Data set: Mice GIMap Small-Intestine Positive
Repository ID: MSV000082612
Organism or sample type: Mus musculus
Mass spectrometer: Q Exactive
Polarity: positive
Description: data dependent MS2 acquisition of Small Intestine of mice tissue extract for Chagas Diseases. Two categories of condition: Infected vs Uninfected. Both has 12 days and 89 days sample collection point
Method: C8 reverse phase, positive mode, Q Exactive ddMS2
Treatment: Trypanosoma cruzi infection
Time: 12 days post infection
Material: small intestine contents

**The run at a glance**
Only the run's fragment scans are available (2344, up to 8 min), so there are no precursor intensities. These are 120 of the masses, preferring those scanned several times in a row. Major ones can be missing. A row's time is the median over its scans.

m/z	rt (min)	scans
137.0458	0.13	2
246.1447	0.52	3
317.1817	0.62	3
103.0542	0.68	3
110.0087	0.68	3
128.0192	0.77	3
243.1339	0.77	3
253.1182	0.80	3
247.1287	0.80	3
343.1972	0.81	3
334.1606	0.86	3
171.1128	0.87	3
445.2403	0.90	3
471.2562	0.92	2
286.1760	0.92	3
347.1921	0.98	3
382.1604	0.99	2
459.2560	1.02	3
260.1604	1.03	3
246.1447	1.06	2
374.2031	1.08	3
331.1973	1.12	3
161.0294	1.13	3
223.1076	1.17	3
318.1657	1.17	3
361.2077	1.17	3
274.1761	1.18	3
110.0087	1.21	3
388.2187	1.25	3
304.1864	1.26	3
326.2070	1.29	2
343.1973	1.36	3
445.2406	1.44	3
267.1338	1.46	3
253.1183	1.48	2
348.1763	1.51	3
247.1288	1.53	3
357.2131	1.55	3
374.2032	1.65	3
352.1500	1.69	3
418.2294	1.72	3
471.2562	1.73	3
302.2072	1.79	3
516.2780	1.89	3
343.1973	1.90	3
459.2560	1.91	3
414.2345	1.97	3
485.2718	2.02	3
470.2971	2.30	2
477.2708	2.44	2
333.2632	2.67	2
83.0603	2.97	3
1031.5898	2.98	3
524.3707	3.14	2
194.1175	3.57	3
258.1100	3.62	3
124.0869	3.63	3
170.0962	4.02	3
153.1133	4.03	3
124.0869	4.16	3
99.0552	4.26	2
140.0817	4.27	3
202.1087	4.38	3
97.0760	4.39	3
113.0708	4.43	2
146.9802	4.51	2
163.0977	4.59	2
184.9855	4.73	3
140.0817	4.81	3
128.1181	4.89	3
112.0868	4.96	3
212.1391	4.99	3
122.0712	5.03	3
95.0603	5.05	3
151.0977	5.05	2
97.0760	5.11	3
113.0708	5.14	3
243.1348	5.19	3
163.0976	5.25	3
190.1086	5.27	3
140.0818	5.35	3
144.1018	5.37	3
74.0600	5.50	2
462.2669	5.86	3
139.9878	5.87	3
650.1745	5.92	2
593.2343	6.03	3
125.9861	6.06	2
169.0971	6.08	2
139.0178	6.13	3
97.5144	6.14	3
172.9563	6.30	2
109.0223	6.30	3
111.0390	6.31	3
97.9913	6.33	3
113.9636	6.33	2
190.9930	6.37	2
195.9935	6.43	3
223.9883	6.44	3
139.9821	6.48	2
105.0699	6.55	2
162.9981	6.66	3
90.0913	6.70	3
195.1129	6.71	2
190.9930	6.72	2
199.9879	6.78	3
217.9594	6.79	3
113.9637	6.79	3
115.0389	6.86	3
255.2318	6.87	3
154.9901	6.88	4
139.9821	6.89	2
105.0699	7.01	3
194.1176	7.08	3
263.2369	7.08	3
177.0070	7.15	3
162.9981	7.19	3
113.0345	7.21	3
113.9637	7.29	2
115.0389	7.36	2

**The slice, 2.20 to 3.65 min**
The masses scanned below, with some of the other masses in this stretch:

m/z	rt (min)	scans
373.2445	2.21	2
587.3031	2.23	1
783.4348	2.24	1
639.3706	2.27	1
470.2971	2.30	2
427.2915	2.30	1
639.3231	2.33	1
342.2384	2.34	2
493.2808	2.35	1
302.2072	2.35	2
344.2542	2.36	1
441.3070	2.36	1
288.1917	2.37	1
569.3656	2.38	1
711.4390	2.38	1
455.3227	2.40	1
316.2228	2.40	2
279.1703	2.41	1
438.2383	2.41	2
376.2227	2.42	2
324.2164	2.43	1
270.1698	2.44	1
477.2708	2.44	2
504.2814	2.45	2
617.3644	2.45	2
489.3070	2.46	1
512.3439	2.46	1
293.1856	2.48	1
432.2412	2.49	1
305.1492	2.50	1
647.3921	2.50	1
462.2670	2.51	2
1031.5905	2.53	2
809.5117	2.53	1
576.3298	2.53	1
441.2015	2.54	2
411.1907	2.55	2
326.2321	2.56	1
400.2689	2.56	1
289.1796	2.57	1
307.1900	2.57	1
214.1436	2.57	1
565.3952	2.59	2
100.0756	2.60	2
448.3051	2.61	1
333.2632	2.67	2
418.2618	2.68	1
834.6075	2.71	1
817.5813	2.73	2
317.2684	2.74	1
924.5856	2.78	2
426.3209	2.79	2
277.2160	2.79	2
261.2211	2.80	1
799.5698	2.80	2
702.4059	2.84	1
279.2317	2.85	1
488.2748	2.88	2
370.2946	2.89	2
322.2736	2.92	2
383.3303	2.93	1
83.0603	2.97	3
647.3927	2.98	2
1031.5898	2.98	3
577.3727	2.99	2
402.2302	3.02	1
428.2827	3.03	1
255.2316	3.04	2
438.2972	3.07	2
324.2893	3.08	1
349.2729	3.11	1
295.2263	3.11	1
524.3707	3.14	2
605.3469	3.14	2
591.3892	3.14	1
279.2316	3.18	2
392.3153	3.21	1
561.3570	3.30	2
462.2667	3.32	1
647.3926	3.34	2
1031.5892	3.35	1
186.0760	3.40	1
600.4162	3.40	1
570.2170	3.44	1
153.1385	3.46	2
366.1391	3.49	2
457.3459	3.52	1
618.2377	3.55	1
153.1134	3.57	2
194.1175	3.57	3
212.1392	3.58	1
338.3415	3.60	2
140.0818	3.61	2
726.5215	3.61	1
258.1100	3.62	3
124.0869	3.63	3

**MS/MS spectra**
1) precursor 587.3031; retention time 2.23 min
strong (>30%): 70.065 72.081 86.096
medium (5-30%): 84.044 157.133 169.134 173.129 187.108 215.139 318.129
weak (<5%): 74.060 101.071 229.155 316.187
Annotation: Candidate ion formulas, none certain: C25H43N6O10+, score 0.71. If right, neutral C25H42N6O10, [M+H]+. If C25H43N6O10+: assigned product ions: 318.129 C12H20N3O7+, 316.187 C14H26N3O5+, 229.155 C11H21N2O3+, 215.139 C10H19N2O3+, 187.108 C8H15N2O3+, 173.129 C8H17N2O2+, 169.134 C9H17N2O+, 157.133 C8H17N2O+, 101.071 C4H9N2O+, 86.096 C5H12N+, 84.044 C4H6NO+, 74.060 C3H8NO+, 72.081 C4H10N+, 70.065 C4H8N+.

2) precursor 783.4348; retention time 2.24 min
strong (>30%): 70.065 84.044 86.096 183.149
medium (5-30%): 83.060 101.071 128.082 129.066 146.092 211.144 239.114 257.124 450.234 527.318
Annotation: C34H59N10O11+; most likely C34H58N10O11 as [M+H]+. No structure assigned. (p = 0.88). Class: Polypeptides.
Annotated peaks:
  257.124 C10H17N4O4+
  239.114 C10H15N4O3+
  211.144 C11H19N2O2+
  183.149 C10H19N2O+
  146.092 C5H12N3O2+
  129.066 C5H9N2O2+
  128.082 C5H10N3O+
  101.071 C4H9N2O+
  86.096 C5H12N+
  84.044 C4H6NO+
  83.060 C4H7N2+
  70.065 C4H8N+

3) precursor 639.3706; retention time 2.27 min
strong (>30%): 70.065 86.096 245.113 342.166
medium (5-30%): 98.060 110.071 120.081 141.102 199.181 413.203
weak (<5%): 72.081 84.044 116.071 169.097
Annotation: C30H51N6O9+; most likely C30H50N6O9 as [M+H]+. No structure assigned. (p = 0.94). Class: Polypeptides.
Annotated peaks:
  413.203 C18H29N4O7+
  342.166 C15H24N3O6+
  245.113 C10H17N2O5+
  199.181 C11H23N2O+
  169.097 C8H13N2O2+
  141.102 C7H13N2O+
  120.081 C8H10N+
  110.071 C5H8N3+
  98.060 C5H8NO+
  86.096 C5H12N+
  84.044 C4H6NO+
  72.081 C4H10N+
  70.065 C4H8N+

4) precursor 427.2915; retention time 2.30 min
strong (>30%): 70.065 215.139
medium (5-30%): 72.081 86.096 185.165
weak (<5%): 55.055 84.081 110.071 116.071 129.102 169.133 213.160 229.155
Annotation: C21H39N4O5+; most likely C21H38N4O5 as [M+H]+. No structure assigned. (p = 1.00). Class: Polypeptides.
Possible structures for C21H38N4O5 [M+H]+ (probability):
  CC(C)CC(NC(=O)C(N)C(C)C)C(=O)N1CCCC1C(=O)NC(C(=O)O)C(C)C, p=0.15
  CCC(C)C(NC(=O)C(N)C(C)C)C(=O)N1CCCC1C(=O)NC(C(=O)O)C(C)C (in silico), p=0.07
  none of these, p=0.78
Annotated peaks:
  215.139 C10H19N2O3+
  185.165 C10H21N2O+
  86.096 C5H12N+
  72.081 C4H10N+
  70.065 C4H8N+

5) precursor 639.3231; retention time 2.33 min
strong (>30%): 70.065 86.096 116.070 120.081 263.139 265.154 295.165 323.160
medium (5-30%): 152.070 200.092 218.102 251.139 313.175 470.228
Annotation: C30H47N4O11+; most likely C30H46N4O11 as [M+H]+. No structure assigned. (p = 0.96). Class: Carboxylic acids and derivatives.
Possible structures for C30H46N4O11 [M+H]+ (probability):
  CCC(C)C(NC(=O)C(NCC(=O)C(O)C(O)C(O)CO)C(C)O)C(=O)NC(Cc1ccccc1)C(=O)N1CCCC1C(=O)O (in silico), p=0.22
  none of these, p=0.78
Annotated peaks:
  323.160 C16H23N2O5+
  313.175 C15H25N2O5+
  295.165 C15H23N2O4+
  265.154 C14H21N2O3+
  263.139 C14H19N2O3+
  251.139 C13H19N2O3+
  218.102 C9H16NO5+
  200.092 C9H14NO4+
  152.070 C8H10NO2+
  120.081 C8H10N+
  116.070 C5H10NO2+
  86.096 C5H12N+
  70.065 C4H8N+

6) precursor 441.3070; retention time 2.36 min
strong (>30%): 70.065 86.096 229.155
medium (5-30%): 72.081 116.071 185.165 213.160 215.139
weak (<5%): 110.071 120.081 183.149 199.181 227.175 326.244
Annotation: C22H41N4O5+; most likely C22H40N4O5 as [M+H]+. No structure assigned. (p = 1.00). Class: Polypeptides.
Annotated peaks:
  229.155 C11H21N2O3+
  215.139 C10H19N2O3+
  213.160 C11H21N2O2+
  185.165 C10H21N2O+
  116.071 C5H10NO2+
  86.096 C5H12N+
  72.081 C4H10N+
  70.065 C4H8N+

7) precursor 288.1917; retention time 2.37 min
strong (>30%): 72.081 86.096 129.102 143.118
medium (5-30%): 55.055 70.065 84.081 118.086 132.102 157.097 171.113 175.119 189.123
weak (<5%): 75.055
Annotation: C13H26N3O4+; most likely C13H25N3O4 as [M+H]+. No structure assigned. (p = 0.98). Class: Polypeptides.
Possible structures for C13H25N3O4 [M+H]+ (probability):
  Val-Gly-Ile, CCC(C)C(NC(=O)CNC(=O)C(N)C(C)C)C(=O)O, p=0.36
  Val-Gly-Leu, CC(C)CC(NC(=O)CNC(=O)C(N)C(C)C)C(=O)O, p=0.09
  none of these, p=0.55
Annotated peaks:
  189.123 C8H17N2O3+ (loss of C5H9NO)
  171.113 C8H15N2O2+
  157.097 C7H13N2O2+
  143.118 C7H15N2O+
  132.102 C6H14NO2+
  129.102 C6H13N2O+
  118.086 C5H12NO2+
  86.096 C5H12N+
  84.081 C5H10N+
  75.055 C2H7N2O+
  72.081 C4H10N+
  70.065 C4H8N+
  55.055 C4H7+

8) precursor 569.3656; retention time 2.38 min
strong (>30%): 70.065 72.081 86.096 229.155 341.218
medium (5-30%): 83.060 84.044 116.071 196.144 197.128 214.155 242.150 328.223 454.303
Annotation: C27H49N6O7+; most likely C27H48N6O7 as [M+H]+. No structure assigned. (p = 0.85).
Annotated peaks:
  454.303 C22H40N5O5+
  341.218 C16H29N4O4+
  328.223 C16H30N3O4+
  242.150 C11H20N3O3+
  229.155 C11H21N2O3+
  214.155 C10H20N3O2+
  197.128 C10H17N2O2+
  196.144 C10H18N3O+
  116.071 C5H10NO2+
  86.096 C5H12N+
  84.044 C4H6NO+
  83.060 C4H7N2+
  72.081 C4H10N+
  70.065 C4H8N+

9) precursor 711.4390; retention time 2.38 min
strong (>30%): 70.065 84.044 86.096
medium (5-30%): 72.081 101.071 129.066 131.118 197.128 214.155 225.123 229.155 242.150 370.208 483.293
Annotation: Best ion formula, uncertain: C33H59N8O9+. (p = 0.65).
Annotated peaks:
  483.293 C22H39N6O6+
  242.150 C11H20N3O3+
  229.155 C11H21N2O3+
  225.123 C11H17N2O3+
  214.155 C10H20N3O2+
  197.128 C10H17N2O2+
  131.118 C6H15N2O+
  129.066 C5H9N2O2+
  101.071 C4H9N2O+
  86.096 C5H12N+
  84.044 C4H6NO+
  72.081 C4H10N+
  70.065 C4H8N+

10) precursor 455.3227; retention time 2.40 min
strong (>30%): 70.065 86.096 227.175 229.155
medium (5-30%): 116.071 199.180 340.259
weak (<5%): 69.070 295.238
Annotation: C23H43N4O5+; most likely C23H42N4O5 as [M+H]+. No structure assigned. (p = 0.98). Class: Polypeptides.
Annotated peaks:
  340.259 C18H34N3O3+
  229.155 C11H21N2O3+
  227.175 C12H23N2O2+
  199.180 C11H23N2O+
  116.071 C5H10NO2+
  86.096 C5H12N+
  70.065 C4H8N+

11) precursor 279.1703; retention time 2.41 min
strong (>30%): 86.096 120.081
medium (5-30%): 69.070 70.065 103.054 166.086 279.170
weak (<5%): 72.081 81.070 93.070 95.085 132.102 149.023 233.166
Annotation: Level 2: H-Leu-Phe-OH | C15H22N2O3 | [M+H]+ | CC(C)CC(N)C(=O)NC(Cc1ccccc1)C(=O)O Stereochemistry is not determined. (Organic acids and derivatives > Carboxylic acids and derivatives).
Annotated peaks:
  279.170 C15H23N2O3+ (precursor)
  166.086 C9H12NO2+
  149.023 C8H5O3+
  132.102 C6H14NO2+
  120.081 C8H10N+
  95.085 C7H11+
  93.070 C7H9+
  86.096 C5H12N+
  81.070 C6H9+
  72.081 C4H10N+
  70.065 C4H8N+
  69.070 C5H9+

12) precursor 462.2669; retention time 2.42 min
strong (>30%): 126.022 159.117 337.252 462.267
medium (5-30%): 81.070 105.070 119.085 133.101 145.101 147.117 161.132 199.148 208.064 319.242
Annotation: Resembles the [M+H-2H2O]+ spectrum of Taurocholic acid (CC(CCC(=O)NCCS(=O)(=O)O)C1CCC2C3C(O)CC4CC(O)CCC4(C)C3CC(O)C12C, m/z 480.2778); the precursor differs by -H2O. (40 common, 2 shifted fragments) Ion formula C26H40NO4S+.
Annotated peaks:
  462.267 C26H40NO4S+ (precursor)
  337.252 C24H33O+
  319.242 C24H31+
  208.064 C7H14NO4S+
  199.148 C15H19+
  161.132 C12H17+
  159.117 C12H15+
  147.117 C11H15+
  145.101 C11H13+
  133.101 C10H13+
  126.022 C2H8NO3S+
  119.085 C9H11+
  105.070 C8H9+
  81.070 C6H9+

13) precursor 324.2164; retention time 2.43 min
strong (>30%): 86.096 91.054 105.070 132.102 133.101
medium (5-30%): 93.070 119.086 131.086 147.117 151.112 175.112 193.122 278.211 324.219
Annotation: [M+H]+ of C18H29NO4. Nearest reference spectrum JA-L-Ile, CCC=CCC1C(=O)CCC1CC(=O)NC(C(=O)O)C(C)CC; the fit is partial, so an isomer is as likely. Belongs to Organic acids and derivatives / Carboxylic acids and derivatives.
Annotated peaks:
  324.219 C18H30NO4+ (precursor)
  278.211 C17H28NO2+ (loss of CH2O2)
  193.122 C12H17O2+
  175.112 C12H15O+
  151.112 C10H15O+
  147.117 C11H15+
  133.101 C10H13+
  132.102 C6H14NO2+
  131.086 C10H11+
  119.086 C9H11+
  105.070 C8H9+
  93.070 C7H9+
  91.054 C7H7+
  86.096 C5H12N+

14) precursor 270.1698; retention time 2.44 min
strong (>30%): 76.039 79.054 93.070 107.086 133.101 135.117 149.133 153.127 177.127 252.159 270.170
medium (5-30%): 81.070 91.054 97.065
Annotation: C14H24NO4+; most likely C14H23NO4 as [M+H]+. No structure assigned. (p = 0.71). Class: Carboxylic acids and derivatives.
Possible structures for C14H23NO4 [M+H]+ (probability):
  CCCCCC1C(=O)CCC1CC(=O)NCC(=O)O (in silico), p=0.12
  none of these, p=0.88
Annotated peaks:
  270.170 C14H24NO4+ (precursor)
  252.159 C14H22NO3+ (loss of H2O)
  177.127 C12H17O+ (loss of C2H7NO3)
  153.127 C10H17O+
  149.133 C11H17+
  135.117 C10H15+
  133.101 C10H13+
  107.086 C8H11+
  97.065 C6H9O+
  93.070 C7H9+
  91.054 C7H7+
  81.070 C6H9+
  79.054 C6H7+
  76.039 C2H6NO2+

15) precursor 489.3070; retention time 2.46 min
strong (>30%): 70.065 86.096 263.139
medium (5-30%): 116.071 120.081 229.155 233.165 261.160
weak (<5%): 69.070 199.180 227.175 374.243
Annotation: Ion formula C26H41N4O5+; adduct and structure open. (p = 0.97). Class: Polypeptides.
Annotated peaks:
  263.139 C14H19N2O3+
  261.160 C15H21N2O2+
  233.165 C14H21N2O+
  229.155 C11H21N2O3+
  120.081 C8H10N+
  116.071 C5H10NO2+
  86.096 C5H12N+
  70.065 C4H8N+

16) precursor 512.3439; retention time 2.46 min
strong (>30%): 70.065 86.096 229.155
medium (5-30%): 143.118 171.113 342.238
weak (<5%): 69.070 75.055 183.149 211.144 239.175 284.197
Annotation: C25H46N5O6+; most likely C25H45N5O6 as [M+H]+. No structure assigned. (p = 0.99).
Annotated peaks:
  342.238 C17H32N3O4+
  284.197 C14H26N3O3+
  229.155 C11H21N2O3+
  171.113 C8H15N2O2+
  143.118 C7H15N2O+
  86.096 C5H12N+
  70.065 C4H8N+

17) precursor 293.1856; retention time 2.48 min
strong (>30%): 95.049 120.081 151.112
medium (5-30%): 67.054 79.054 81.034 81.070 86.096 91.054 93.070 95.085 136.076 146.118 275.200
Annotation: C16H25N2O3+; most likely C16H24N2O3 as [M+H]+. No structure assigned. (p = 0.96). Class: Carboxylic acids and derivatives.
Annotated peaks:
  151.112 C10H15O+
  146.118 C7H16NO2+
  136.076 C8H10NO+
  120.081 C8H10N+
  95.085 C7H11+
  95.049 C6H7O+
  93.070 C7H9+
  91.054 C7H7+
  86.096 C5H12N+
  81.070 C6H9+
  81.034 C5H5O+
  79.054 C6H7+
  67.054 C5H7+

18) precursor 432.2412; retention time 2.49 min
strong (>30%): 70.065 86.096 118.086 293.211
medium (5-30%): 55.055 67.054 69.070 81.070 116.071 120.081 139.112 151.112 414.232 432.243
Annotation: Best ion formula, uncertain: C21H38NO6S+. Another ion of the same compound would help confirm this. (p = 0.84).
Annotated peaks:
  432.243 C21H38NO6S+ (precursor)
  414.232 C21H36NO5S+ (loss of H2O)
  293.211 C18H29O3+
  151.112 C10H15O+
  139.112 C9H15O+
  120.081 C8H10N+
  118.086 C5H12NO2+
  116.071 C5H10NO2+
  86.096 C5H12N+
  81.070 C6H9+
  70.065 C4H8N+
  69.070 C5H9+
  67.054 C5H7+
  55.055 C4H7+

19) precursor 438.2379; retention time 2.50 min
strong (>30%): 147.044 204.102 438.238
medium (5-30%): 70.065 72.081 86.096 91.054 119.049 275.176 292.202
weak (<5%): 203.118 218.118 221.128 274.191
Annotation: Level 3: C25H31N3O4 | [M+H]+ | Dicoumaroyl Spermidine or isomer | O=C(C=Cc1ccc(O)cc1)NCCCCNCCCNC(=O)C=Cc1ccc(O)cc1. Class: Benzenoids > Benzene and substituted derivatives.
Annotated peaks:
  438.238 C25H32N3O4+ (precursor)
  292.202 C16H26N3O2+
  275.176 C16H23N2O2+
  274.191 C16H24N3O+
  221.128 C12H17N2O2+
  204.102 C12H14NO2+
  203.118 C12H15N2O+
  147.044 C9H7O2+
  119.049 C8H7O+
  72.081 C4H10N+

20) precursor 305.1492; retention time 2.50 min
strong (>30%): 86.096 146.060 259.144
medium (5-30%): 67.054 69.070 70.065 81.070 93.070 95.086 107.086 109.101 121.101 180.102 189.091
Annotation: C16H21N2O4+; most likely C16H20N2O4 as [M+H]+. No structure assigned. (p = 0.94). Class: Carboxylic acids and derivatives.
Possible structures for C16H20N2O4 [M+H]+ (probability):
  CCC(C)C(NC(=O)CC1C(=O)Nc2ccccc21)C(=O)O (in silico), p=0.12
  none of these, p=0.88
Annotated peaks:
  259.144 C15H19N2O2+ (loss of CH2O2)
  189.091 C12H13O2+
  180.102 C10H14NO2+
  146.060 C9H8NO+
  121.101 C9H13+
  109.101 C8H13+
  107.086 C8H11+
  95.086 C7H11+
  93.070 C7H9+
  86.096 C5H12N+
  81.070 C6H9+
  70.065 C4H8N+
  69.070 C5H9+
  67.054 C5H7+

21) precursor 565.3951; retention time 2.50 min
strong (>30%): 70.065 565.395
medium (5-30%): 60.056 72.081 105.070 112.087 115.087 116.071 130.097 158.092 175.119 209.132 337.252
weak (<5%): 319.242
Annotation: [M+H]+, C30H52N4O6, CC(CCC(=O)NC(CCCN=C(N)N)C(=O)O)C1CCC2C3C(O)CC4CC(O)CCC4(C)C3CC(O)C12C, Arg-CA [level 2].
Annotated peaks:
  565.395 C30H53N4O6+ (precursor)
  209.132 C16H17+
  175.119 C6H15N4O2+ from *NC(CCCN=C(N)N)C(=O)O
  158.092 C6H12N3O2+ from *C(CCCN=C(N)N)C(=O)O
  130.097 C5H12N3O+
  116.071 C5H10NO2+
  115.087 C5H11N2O+
  112.087 C5H10N3+
  105.070 C8H9+
  72.081 C4H10N+
  70.065 C4H8N+

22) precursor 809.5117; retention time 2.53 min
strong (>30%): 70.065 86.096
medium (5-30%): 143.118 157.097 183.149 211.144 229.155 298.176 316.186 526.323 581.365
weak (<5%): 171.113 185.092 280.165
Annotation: [M+H]+ of C39H68N8O10; a weak lead is CCC(C)C(NC(=O)C(N)CO)C(=O)NC(C(=O)N1CCCC1C(=O)NCC(=O)NC(CC(C)C)C(=O)N1CCCC1C(=O)NC(CC(C)C)C(=O)O)C(C)CC or something close to it. (p = 0.51).
Annotated peaks:
  581.365 C28H49N6O7+
  526.323 C25H44N5O7+
  316.186 C14H26N3O5+
  298.176 C14H24N3O4+
  280.165 C14H22N3O3+
  229.155 C11H21N2O3+
  211.144 C11H19N2O2+
  183.149 C10H19N2O+
  157.097 C7H13N2O2+
  143.118 C7H15N2O+
  86.096 C5H12N+
  70.065 C4H8N+

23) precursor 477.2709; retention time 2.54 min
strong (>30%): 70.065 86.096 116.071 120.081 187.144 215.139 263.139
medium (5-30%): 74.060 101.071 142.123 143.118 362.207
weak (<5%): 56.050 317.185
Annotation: C24H37N4O6+; most likely C24H36N4O6 as [M+H]+. No structure assigned. (p = 1.00). Class: Polypeptides.
Possible structures for C24H36N4O6 [M+H]+ (probability):
  CCC(C)C(NC(=O)C(N)C(C)O)C(=O)NC(Cc1ccccc1)C(=O)N1CCCC1C(=O)O (in silico), p=0.19
  CC(C)CC(NC(=O)C(N)C(C)O)C(=O)NC(Cc1ccccc1)C(=O)N1CCCC1C(=O)O (in silico), p=0.03
  none of these, p=0.78
Annotated peaks:
  362.207 C19H28N3O4+
  317.185 C18H25N2O3+
  263.139 C14H19N2O3+
  215.139 C10H19N2O3+
  187.144 C9H19N2O2+
  143.118 C7H15N2O+
  142.123 C8H16NO+
  120.081 C8H10N+
  116.071 C5H10NO2+
  101.071 C4H9N2O+
  86.096 C5H12N+
  74.060 C3H8NO+
  70.065 C4H8N+
  56.050 C3H6N+

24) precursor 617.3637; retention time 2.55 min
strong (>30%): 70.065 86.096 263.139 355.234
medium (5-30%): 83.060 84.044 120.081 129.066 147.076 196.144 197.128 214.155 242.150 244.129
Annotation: C31H49N6O7+; most likely C31H48N6O7 as [M+H]+. No structure assigned. (p = 0.91). Class: Polypeptides.
Annotated peaks:
  355.234 C17H31N4O4+
  263.139 C14H19N2O3+
  244.129 C10H18N3O4+
  242.150 C11H20N3O3+
  214.155 C10H20N3O2+
  197.128 C10H17N2O2+
  196.144 C10H18N3O+
  147.076 C5H11N2O3+
  129.066 C5H9N2O2+
  120.081 C8H10N+
  86.096 C5H12N+
  84.044 C4H6NO+
  83.060 C4H7N2+
  70.065 C4H8N+

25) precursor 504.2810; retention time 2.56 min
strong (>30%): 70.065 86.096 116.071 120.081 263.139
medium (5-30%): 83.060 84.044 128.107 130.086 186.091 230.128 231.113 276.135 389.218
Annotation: C25H38N5O6+; most likely C25H37N5O6 as [M+H]+. No structure assigned. (p = 0.97).
Possible structures for C25H37N5O6 [M+H]+ (probability):
  CCC(C)C(NC(=O)C(Cc1ccccc1)NC(=O)C(N)CCC(N)=O)C(=O)N1CCCC1C(=O)O (in silico), p=0.09
  CC(C)CC(NC(=O)C(Cc1ccccc1)NC(=O)C(N)CCC(N)=O)C(=O)N1CCCC1C(=O)O (in silico), p=0.06
  none of these, p=0.85
Annotated peaks:
  389.218 C20H29N4O4+
  276.135 C14H18N3O3+
  263.139 C14H19N2O3+
  231.113 C13H15N2O2+
  230.128 C13H16N3O+
  186.091 C12H12NO+
  130.086 C6H12NO2+
  128.107 C7H14NO+
  120.081 C8H10N+
  116.071 C5H10NO2+
  86.096 C5H12N+
  84.044 C4H6NO+
  83.060 C4H7N2+
  70.065 C4H8N+

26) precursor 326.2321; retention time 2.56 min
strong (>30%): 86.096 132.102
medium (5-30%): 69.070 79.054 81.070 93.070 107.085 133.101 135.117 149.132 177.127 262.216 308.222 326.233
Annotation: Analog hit: JA-L-Ile | CCC=CCC1C(=O)CCC1CC(=O)NC(C(=O)O)C(C)CC | [M+H]+ | delta +2.0157 | +H2. (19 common, 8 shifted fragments) That gives C18H31NO4 ([M+H]+). The formula is firmer than the structure.
Annotated peaks:
  326.233 C18H32NO4+ (precursor)
  308.222 C18H30NO3+ (loss of H2O)
  262.216 C17H28NO+ (loss of CH2O2 + H2O)
  177.127 C12H17O+
  149.132 C11H17+
  135.117 C10H15+
  133.101 C10H13+
  132.102 C6H14NO2+
  107.085 C8H11+
  93.070 C7H9+
  86.096 C5H12N+
  81.070 C6H9+
  79.054 C6H7+
  69.070 C5H9+

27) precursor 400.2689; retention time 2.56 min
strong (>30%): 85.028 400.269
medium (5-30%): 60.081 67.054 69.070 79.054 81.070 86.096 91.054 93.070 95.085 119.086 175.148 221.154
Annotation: Lipid: CAR 14:2;O2 (C21H37NO6, [M+H]+).
Annotated peaks:
  400.269 C21H38NO6+ (precursor)
  221.154 C14H21O2+
  175.148 C13H19+
  119.086 C9H11+
  95.085 C7H11+
  93.070 C7H9+
  91.054 C7H7+
  86.096 C5H12N+
  85.028 C4H5O2+
  81.070 C6H9+
  79.054 C6H7+
  69.070 C5H9+
  67.054 C5H7+
  60.081 C3H10N+

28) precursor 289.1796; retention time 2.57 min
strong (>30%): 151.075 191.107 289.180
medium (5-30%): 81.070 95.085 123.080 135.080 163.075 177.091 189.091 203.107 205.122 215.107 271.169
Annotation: Ion formula C18H25O3+; adduct and structure open. (p = 0.99).
Annotated peaks:
  289.180 C18H25O3+ (precursor)
  271.169 C18H23O2+ (loss of H2O)
  215.107 C14H15O2+ (loss of C4H10O)
  205.122 C13H17O2+ (loss of C5H8O)
  203.107 C13H15O2+ (loss of C5H10O)
  191.107 C12H15O2+ (loss of C6H10O)
  189.091 C12H13O2+
  177.091 C11H13O2+
  163.075 C10H11O2+
  151.075 C9H11O2+
  135.080 C9H11O+
  123.080 C8H11O+
  95.085 C7H11+
  81.070 C6H9+

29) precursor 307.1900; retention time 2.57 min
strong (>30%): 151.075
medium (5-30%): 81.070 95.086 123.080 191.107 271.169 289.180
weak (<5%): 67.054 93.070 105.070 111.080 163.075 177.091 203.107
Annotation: Ion formula C18H27O4+; adduct and structure open. (p = 1.00).
Annotated peaks:
  289.180 C18H25O3+ (loss of H2O)
  271.169 C18H23O2+ (loss of 2 H2O)
  203.107 C13H15O2+
  191.107 C12H15O2+
  177.091 C11H13O2+
  151.075 C9H11O2+
  123.080 C8H11O+
  95.086 C7H11+
  81.070 C6H9+

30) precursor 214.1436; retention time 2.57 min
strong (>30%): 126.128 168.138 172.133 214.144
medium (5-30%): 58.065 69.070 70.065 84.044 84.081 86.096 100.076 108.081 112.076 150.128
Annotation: C11H20NO3+; most likely C11H19NO3 as [M+H]+. No structure assigned. (p = 0.96). Class: Carboxylic acids and derivatives.
Possible structures for C11H19NO3 [M+H]+ (probability):
  4-methyl-2-[[(Z)-4-oxopent-2-en-2-yl]amino]pentanoic acid, CC(=O)C=C(C)NC(CC(C)C)C(=O)O, p=0.30
  CCC(C)C(NC(C)=CC(C)=O)C(=O)O (in silico), p=0.03
  none of these, p=0.67
Annotated peaks:
  214.144 C11H20NO3+ (precursor)
  172.133 C9H18NO2+ (loss of C2H2O)
  168.138 C10H18NO+ (loss of CH2O2)
  150.128 C10H16N+ (loss of CH2O2 + H2O)
  126.128 C8H16N+ (loss of C3H4O3)
  112.076 C6H10NO+
  108.081 C7H10N+
  100.076 C5H10NO+
  86.096 C5H12N+
  84.081 C5H10N+
  84.044 C4H6NO+
  70.065 C4H8N+
  69.070 C5H9+
  58.065 C3H8N+

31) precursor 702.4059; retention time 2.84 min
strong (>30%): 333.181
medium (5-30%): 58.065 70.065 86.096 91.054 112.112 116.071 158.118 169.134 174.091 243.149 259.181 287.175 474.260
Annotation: C36H56N5O9+; most likely C36H55N5O9 as [M+H]+. No structure assigned. (p = 0.76). Class: Carboxylic acids and derivatives.
Annotated peaks:
  474.260 C25H36N3O6+
  333.181 C18H25N2O4+
  287.175 C17H23N2O2+
  259.181 C16H23N2O+
  243.149 C15H19N2O+
  174.091 C11H12NO+
  169.134 C9H17N2O+
  158.118 C8H16NO2+
  116.071 C5H10NO2+
  112.112 C7H14N+
  91.054 C7H7+
  86.096 C5H12N+
  70.065 C4H8N+
  58.065 C3H8N+

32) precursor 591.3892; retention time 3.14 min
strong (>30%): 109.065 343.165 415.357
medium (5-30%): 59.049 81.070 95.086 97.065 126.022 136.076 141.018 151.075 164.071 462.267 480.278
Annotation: Best ion formula, uncertain: C34H55O8+.

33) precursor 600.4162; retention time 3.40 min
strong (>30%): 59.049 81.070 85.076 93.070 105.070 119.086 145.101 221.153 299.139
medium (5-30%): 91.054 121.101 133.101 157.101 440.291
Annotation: Small ions: 157.101 C12H13+, 145.101 C11H13+, 133.101 C10H13+, 121.101 C9H13+, 119.086 C9H11+, 105.070 C8H9+, 93.070 C7H9+, 91.054 C7H7+, 85.076 C4H9N2+, 81.070 C6H9+, 59.049 C3H7O+. Often a marker: 91.054 (benzyl or tropylium); isomers are possible.

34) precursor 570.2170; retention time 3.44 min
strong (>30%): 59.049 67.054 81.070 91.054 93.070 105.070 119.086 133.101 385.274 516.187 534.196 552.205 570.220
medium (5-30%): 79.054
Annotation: Formula only (level 4): ion C26H36NO13+; adduct uncertain.
Annotated peaks:
  570.220 C26H36NO13+ (precursor)
  534.196 C26H32NO11+ (loss of 2 H2O)
  516.187 C26H30NO10+ (loss of 3 H2O)
  133.101 C10H13+
  119.086 C9H11+
  105.070 C8H9+
  93.070 C7H9+
  91.054 C7H7+
  81.070 C6H9+
  79.054 C6H7+
  67.054 C5H7+
  59.049 C3H7O+

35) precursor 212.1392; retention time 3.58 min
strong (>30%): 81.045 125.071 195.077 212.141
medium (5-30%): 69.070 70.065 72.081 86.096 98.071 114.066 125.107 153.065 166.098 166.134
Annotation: C10H18N3O2+; most likely C10H17N3O2 as [M+H]+. No structure assigned. (p = 0.91). Class: Carboxylic acids and derivatives.
Annotated peaks:
  212.141 C10H18N3O2+ (precursor)
  166.134 C9H16N3+ (loss of CH2O2)
  166.098 C8H12N3O+ (loss of C2H6O)
  153.065 C7H9N2O2+ (loss of C3H9N)
  125.107 C7H13N2+ (loss of C3H5NO2)
  125.071 C6H9N2O+ (loss of C4H9NO)
  114.066 C4H8N3O+ (loss of C6H10O)
  98.071 C4H8N3+
  86.096 C5H12N+
  81.045 C4H5N2+
  72.081 C4H10N+
  70.065 C4H8N+
  69.070 C5H9+

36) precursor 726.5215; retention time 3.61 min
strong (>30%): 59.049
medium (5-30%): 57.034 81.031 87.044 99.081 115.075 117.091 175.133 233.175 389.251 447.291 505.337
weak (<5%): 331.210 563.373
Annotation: Small ions: 117.091 C6H13O2+, 115.075 C6H11O2+, 99.081 C6H11O+, 87.044 C4H7O2+, 59.049 C3H7O+, 57.034 C3H5O+.

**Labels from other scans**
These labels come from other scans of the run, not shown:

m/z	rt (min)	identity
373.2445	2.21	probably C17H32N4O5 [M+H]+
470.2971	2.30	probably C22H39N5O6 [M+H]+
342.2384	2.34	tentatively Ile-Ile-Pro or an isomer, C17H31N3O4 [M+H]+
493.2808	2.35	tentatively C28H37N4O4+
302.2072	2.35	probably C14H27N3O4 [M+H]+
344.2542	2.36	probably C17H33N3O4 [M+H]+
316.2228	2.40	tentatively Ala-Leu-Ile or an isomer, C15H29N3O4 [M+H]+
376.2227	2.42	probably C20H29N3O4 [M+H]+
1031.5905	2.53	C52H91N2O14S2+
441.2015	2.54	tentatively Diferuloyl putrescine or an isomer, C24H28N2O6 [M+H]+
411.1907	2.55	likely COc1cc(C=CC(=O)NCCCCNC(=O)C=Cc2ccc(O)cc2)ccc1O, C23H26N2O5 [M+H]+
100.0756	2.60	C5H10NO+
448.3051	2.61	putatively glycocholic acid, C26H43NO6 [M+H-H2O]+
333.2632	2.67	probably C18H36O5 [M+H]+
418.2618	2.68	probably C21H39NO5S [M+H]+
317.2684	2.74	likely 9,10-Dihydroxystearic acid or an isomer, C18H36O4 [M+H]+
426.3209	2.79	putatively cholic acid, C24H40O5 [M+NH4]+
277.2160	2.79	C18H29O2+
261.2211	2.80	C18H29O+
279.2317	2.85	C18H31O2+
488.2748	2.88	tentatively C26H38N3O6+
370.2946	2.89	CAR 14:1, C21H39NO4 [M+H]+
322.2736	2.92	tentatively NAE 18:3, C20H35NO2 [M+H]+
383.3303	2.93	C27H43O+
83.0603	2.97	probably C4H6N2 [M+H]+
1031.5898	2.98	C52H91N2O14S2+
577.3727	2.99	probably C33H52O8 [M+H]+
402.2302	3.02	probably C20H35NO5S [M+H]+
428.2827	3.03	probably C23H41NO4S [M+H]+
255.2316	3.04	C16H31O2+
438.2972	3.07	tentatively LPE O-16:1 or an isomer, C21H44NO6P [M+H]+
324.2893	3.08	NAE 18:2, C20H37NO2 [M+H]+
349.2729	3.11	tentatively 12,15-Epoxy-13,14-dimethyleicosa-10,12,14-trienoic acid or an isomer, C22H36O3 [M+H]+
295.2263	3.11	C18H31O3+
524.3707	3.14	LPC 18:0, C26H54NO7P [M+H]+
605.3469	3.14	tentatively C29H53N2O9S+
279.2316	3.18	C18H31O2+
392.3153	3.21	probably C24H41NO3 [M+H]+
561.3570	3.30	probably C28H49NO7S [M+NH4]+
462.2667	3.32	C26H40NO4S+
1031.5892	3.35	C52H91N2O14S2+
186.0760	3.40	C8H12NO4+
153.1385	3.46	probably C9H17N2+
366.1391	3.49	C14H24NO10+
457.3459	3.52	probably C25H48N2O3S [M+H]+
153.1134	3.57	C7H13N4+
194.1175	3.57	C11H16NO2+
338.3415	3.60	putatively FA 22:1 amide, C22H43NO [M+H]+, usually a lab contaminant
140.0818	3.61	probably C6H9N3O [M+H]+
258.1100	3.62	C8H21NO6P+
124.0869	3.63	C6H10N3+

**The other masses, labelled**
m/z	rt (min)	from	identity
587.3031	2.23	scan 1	unlabelled
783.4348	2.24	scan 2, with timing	probably C34H58N10O11 [M+H]+, though it may just be [2M+K]+ of the molecule that gives 373.2445 (C17H32N4O5)
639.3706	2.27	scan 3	probably C30H50N6O9 [M+H]+
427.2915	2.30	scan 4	probably C21H38N4O5 [M+H]+
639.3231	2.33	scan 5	probably C30H46N4O11 [M+H]+
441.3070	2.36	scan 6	probably C22H40N4O5 [M+H]+
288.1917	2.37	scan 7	probably C13H25N3O4 [M+H]+
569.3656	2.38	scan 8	probably C27H48N6O7 [M+H]+
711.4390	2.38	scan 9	tentatively C33H59N8O9+
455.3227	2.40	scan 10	probably C23H42N4O5 [M+H]+
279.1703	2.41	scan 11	putatively H-Leu-Phe-OH or an isomer, C15H22N2O3 [M+H]+
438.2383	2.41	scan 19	tentatively Dicoumaroyl Spermidine or an isomer, C25H31N3O4 [M+H]+
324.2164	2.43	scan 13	tentatively JA-L-Ile or an isomer, C18H29NO4 [M+H]+
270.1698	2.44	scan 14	probably C14H23NO4 [M+H]+
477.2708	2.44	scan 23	probably C24H36N4O6 [M+H]+
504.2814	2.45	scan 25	probably C25H37N5O6 [M+H]+
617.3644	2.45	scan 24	probably C31H48N6O7 [M+H]+
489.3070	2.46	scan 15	C26H41N4O5+
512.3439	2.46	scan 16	probably C25H45N5O6 [M+H]+
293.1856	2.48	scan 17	probably C16H24N2O3 [M+H]+
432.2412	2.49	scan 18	tentatively C21H38NO6S+
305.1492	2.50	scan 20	probably C16H20N2O4 [M+H]+
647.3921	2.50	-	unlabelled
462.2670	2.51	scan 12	C26H40NO4S+
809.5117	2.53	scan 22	tentatively CCC(C)C(NC(=O)C(N)CO)C(=O)NC(C(=O)N1CCCC1C(=O)NCC(=O)NC(CC(C)C)C(=O)N1CCCC1C(=O)NC(CC(C)C)C(=O)O)C(C)CC or an isomer, C39H68N8O10 [M+H]+
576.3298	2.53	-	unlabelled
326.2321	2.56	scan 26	probably C18H31NO4 [M+H]+
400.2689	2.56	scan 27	CAR 14:2;O2, C21H37NO6 [M+H]+
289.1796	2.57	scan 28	C18H25O3+
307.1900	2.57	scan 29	C18H27O4+
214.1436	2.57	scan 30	probably C11H19NO3 [M+H]+
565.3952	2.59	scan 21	putatively Arg-CA, C30H52N4O6 [M+H]+
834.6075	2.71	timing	probably [2M+NH4]+ of the molecule that gives 426.3209 (putatively cholic acid)
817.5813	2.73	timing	probably [2M+H]+ of the molecule that gives 426.3209 (putatively cholic acid)
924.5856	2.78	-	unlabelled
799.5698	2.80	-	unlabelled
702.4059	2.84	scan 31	probably C36H55N5O9 [M+H]+
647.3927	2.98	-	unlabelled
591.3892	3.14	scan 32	tentatively C34H55O8+
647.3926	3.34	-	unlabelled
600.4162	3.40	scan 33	unlabelled
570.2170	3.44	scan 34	C26H36NO13+
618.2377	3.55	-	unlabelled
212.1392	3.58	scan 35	probably C10H17N3O2 [M+H]+
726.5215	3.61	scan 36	unlabelled

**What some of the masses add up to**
- At 2.79 min, 3 masses probably come from one molecule, putatively cholic acid (C24H40O5): 426.3209 [M+NH4]+, 817.5813 [2M+H]+ and 834.6075 [2M+NH4]+.